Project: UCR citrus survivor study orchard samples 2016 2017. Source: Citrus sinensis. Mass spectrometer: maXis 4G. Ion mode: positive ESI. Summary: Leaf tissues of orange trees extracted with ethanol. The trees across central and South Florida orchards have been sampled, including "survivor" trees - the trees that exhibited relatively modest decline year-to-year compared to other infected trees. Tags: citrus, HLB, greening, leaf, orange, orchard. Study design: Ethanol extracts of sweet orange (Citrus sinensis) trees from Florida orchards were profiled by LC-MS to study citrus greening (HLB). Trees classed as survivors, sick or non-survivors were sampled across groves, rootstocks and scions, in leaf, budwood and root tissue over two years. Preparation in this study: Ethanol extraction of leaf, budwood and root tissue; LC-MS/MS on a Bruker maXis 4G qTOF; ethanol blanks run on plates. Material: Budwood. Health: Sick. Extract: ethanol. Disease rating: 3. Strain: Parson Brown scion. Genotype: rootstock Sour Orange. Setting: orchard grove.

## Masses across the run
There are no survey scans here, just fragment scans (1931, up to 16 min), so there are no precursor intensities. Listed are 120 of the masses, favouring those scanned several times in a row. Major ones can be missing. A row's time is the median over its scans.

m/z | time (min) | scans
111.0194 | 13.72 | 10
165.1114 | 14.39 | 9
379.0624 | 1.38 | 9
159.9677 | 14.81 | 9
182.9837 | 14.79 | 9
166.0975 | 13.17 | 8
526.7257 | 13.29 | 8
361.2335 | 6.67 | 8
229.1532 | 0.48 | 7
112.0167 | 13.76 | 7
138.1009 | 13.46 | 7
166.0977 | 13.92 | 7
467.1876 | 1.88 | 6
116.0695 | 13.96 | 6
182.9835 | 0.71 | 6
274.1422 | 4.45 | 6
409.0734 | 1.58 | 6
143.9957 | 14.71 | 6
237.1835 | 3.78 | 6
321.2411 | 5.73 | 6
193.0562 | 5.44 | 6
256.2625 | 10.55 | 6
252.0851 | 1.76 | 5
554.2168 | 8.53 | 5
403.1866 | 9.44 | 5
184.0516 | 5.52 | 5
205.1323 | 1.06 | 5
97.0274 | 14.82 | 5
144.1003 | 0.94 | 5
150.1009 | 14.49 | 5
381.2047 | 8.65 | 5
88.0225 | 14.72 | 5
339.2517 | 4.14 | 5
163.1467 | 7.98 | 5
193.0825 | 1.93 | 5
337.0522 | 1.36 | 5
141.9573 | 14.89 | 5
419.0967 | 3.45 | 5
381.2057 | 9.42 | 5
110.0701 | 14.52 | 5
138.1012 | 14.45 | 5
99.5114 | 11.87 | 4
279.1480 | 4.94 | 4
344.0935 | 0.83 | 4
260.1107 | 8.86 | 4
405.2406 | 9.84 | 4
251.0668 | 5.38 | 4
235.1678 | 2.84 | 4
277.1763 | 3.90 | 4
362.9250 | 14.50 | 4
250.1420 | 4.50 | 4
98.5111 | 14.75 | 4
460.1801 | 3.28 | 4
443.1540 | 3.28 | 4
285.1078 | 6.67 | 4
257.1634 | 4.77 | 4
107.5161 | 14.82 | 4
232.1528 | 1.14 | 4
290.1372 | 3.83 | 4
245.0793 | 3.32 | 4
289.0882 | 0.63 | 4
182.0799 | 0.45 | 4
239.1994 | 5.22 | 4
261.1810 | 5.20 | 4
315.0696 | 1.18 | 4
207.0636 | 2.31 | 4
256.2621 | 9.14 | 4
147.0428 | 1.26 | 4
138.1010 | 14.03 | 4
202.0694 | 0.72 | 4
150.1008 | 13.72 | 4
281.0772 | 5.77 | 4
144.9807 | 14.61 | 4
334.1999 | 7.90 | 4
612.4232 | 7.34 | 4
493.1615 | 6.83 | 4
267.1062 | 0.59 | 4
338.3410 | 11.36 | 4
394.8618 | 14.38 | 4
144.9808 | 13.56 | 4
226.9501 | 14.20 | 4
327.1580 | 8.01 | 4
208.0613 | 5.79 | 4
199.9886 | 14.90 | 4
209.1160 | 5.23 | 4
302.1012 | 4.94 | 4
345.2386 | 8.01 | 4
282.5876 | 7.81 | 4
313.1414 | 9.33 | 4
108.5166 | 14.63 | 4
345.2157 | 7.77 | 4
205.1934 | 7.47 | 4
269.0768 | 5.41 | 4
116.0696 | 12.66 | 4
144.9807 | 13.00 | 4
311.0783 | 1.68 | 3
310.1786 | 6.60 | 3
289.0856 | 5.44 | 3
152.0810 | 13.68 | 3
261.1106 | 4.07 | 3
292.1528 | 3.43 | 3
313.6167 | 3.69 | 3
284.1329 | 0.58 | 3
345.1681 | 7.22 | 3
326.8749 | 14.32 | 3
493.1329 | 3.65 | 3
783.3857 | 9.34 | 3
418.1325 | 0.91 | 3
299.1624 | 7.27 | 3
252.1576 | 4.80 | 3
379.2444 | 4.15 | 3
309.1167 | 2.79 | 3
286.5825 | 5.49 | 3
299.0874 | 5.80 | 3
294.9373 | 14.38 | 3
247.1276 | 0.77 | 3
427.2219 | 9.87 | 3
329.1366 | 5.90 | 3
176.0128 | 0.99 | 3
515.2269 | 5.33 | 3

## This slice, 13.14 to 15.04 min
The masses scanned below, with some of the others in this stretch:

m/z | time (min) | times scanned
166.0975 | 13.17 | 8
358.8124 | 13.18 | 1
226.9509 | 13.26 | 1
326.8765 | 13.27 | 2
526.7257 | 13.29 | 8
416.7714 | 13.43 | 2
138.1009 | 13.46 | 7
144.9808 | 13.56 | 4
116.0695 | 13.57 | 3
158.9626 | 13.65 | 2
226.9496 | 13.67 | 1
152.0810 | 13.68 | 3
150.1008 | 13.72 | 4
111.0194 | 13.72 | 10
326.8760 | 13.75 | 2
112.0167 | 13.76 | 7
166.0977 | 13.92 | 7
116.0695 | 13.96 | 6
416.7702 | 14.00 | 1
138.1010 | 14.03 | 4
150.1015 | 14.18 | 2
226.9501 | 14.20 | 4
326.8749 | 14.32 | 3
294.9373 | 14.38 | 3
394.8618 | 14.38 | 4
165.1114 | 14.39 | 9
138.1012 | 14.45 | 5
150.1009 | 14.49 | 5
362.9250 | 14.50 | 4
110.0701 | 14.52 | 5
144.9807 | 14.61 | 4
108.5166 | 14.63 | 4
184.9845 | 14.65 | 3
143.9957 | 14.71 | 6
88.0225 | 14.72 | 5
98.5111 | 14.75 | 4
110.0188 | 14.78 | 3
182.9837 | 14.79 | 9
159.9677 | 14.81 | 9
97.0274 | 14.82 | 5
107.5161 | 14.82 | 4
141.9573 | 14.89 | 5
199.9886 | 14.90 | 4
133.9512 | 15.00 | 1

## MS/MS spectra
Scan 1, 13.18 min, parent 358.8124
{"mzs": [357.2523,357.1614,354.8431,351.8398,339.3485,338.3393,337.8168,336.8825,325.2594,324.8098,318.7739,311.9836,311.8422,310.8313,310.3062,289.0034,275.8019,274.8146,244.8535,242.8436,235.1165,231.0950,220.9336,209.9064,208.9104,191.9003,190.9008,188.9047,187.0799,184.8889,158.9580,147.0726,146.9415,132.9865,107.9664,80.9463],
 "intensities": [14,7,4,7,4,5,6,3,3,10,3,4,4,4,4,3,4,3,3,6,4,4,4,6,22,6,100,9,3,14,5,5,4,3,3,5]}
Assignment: Reads as inorganic or metal-containing ion. Estimated probability 0.65.

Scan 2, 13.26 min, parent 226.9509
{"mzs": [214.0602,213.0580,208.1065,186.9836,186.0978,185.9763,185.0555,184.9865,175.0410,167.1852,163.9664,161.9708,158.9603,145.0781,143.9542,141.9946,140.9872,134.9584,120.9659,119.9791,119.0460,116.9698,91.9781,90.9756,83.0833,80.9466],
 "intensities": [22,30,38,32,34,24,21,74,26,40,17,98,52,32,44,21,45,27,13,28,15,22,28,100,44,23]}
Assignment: Reads as salt cluster ion. This scan alone may not settle the call. Estimated probability 0.72.

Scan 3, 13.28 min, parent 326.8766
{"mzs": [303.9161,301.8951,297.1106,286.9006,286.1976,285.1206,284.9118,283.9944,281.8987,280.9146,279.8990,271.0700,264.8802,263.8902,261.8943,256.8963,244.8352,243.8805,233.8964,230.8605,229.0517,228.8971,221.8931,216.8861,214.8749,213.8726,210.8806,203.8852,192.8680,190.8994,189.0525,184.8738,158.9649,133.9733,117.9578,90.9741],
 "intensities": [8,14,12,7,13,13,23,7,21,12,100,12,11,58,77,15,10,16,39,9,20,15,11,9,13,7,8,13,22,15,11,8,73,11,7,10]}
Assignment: Reads as inorganic or metal-containing ion. Estimated probability 0.65.

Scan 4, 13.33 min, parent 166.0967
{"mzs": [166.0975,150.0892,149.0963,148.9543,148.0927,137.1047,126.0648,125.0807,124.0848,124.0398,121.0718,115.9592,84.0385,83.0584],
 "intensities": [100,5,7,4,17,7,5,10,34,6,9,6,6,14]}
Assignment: Ion formula C8H12N3O+; adduct and structure open. This scan alone may not settle the call.

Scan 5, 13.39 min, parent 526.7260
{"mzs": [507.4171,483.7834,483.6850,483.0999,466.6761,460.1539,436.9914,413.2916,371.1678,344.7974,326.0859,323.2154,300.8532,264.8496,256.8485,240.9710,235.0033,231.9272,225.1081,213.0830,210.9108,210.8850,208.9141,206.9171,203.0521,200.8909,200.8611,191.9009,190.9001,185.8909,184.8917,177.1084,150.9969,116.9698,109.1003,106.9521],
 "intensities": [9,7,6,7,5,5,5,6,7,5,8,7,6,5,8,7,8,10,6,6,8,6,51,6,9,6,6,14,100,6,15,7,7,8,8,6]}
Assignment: Reads as inorganic or metal-containing ion. Estimated probability 0.65.

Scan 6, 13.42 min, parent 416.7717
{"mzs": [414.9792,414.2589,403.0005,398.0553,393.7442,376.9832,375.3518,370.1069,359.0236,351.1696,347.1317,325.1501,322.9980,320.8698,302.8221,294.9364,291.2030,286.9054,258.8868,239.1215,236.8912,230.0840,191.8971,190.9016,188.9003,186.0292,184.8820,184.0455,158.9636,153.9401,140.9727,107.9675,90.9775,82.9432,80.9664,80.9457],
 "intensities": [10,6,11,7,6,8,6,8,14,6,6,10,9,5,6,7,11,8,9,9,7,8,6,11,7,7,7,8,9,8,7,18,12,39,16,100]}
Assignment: Reads as inorganic or metal-containing ion. Estimated probability 0.65.

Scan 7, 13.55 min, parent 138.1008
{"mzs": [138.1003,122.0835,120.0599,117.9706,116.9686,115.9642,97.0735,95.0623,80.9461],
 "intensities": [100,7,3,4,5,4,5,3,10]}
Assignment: Ion formula probably C7H12N3+.

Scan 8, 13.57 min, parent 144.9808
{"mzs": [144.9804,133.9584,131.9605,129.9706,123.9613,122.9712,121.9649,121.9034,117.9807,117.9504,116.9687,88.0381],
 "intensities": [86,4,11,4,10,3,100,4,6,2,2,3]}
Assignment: Reads as inorganic or metal-containing ion. Estimated probability 0.80.

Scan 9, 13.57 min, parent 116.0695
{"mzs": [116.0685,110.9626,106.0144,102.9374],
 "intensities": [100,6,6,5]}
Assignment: Ion formula probably C5H10NO2+.

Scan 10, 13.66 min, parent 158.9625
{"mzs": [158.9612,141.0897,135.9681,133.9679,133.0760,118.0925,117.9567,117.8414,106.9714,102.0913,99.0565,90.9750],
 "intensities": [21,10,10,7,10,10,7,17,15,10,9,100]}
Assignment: Reads as salt cluster ion. Estimated probability 0.80.

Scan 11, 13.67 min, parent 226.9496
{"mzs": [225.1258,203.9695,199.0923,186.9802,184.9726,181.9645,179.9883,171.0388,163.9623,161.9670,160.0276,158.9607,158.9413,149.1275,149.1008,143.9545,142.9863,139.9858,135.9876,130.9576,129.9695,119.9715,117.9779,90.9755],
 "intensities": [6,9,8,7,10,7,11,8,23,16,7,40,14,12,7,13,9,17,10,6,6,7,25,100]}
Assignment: Reads as salt cluster ion. Estimated probability 0.65.

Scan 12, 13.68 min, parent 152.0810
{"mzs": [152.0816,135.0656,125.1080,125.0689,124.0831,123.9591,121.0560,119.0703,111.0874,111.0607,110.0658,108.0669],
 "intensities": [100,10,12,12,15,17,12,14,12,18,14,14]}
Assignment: Likely formula C7H9N3O ([M+H]+, ion C7H10N3O+).

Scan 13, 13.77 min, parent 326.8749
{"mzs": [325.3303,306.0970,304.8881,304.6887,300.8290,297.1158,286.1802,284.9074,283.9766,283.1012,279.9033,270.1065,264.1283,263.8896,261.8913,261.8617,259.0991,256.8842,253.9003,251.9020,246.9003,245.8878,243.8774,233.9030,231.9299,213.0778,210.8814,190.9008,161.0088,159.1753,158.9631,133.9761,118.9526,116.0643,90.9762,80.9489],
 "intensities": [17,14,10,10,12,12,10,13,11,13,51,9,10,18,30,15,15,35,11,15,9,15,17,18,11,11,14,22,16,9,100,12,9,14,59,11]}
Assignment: Reads as inorganic or metal-containing ion. Estimated probability 0.65.

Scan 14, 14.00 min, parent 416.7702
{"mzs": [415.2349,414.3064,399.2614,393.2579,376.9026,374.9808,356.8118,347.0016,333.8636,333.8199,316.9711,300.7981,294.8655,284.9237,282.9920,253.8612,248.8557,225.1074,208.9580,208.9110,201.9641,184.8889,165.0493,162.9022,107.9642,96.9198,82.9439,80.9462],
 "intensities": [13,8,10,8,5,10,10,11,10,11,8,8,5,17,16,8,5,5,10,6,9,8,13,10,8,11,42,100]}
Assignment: Reads as inorganic or metal-containing ion. Estimated probability 0.65.

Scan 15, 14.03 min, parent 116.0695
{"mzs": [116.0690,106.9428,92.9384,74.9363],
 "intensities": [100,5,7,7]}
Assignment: Ion formula C5H10NO2+; adduct and structure open. This scan alone may not settle the call.

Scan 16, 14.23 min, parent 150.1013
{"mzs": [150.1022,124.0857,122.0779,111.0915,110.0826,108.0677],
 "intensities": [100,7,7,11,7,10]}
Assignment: Likely formula C8H11N3 ([M+H]+, ion C8H12N3+). Estimated probability 0.92.
Structure candidates for C8H11N3 [M+H]+, most likely first:
3-methyl-1,2,3,4-tetrahydropyrido[3,4-b]pyrazine, CC1CNc2ccncc2N1 0.07
3,6-dimethyl-1,2-dihydroimidazo[4,5-c]pyridine, Cc1cc2c(cn1)N(C)CN2 0.03
not listed 0.90

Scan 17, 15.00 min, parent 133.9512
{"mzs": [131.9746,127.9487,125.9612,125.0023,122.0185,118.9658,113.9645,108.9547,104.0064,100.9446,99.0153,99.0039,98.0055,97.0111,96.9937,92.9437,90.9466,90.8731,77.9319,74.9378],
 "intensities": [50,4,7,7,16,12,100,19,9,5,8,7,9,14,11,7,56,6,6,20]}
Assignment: Reads as inorganic or metal-containing ion. Estimated probability 0.65.

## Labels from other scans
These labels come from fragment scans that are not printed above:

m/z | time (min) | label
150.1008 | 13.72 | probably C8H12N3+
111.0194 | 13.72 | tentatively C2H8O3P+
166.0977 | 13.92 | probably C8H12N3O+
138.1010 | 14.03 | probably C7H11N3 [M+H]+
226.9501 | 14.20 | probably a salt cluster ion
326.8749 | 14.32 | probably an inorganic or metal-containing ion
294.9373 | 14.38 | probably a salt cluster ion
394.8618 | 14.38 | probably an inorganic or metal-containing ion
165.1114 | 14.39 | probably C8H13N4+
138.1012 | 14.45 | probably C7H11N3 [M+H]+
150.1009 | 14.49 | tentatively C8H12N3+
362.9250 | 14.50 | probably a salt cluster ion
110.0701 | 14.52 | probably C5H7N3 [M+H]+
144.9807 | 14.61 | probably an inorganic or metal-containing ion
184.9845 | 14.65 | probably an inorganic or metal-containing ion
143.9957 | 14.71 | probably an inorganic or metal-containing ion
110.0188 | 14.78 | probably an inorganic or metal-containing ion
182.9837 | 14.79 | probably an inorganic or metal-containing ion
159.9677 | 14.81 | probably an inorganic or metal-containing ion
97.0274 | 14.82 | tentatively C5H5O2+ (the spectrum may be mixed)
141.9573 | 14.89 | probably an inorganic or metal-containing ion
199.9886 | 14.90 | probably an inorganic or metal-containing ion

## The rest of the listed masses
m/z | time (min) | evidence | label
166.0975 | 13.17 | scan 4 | probably C8H12N3O+
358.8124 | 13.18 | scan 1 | probably an inorganic or metal-containing ion
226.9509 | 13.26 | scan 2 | probably a salt cluster ion
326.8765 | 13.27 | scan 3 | probably an inorganic or metal-containing ion
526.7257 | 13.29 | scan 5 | probably an inorganic or metal-containing ion
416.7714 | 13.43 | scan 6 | probably an inorganic or metal-containing ion
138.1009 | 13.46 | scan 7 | tentatively C7H12N3+
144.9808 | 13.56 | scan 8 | probably an inorganic or metal-containing ion
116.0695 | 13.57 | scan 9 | tentatively C5H10NO2+
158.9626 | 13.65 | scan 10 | probably a salt cluster ion
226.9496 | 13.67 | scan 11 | probably a salt cluster ion
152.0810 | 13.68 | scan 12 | probably C7H9N3O [M+H]+
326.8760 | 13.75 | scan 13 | probably an inorganic or metal-containing ion
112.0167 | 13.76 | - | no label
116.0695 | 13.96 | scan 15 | probably C5H10NO2+
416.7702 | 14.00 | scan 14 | probably an inorganic or metal-containing ion
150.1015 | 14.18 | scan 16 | probably C8H11N3 [M+H]+
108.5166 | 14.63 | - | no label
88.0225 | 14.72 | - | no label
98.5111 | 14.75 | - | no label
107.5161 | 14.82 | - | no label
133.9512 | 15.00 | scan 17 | probably an inorganic or metal-containing ion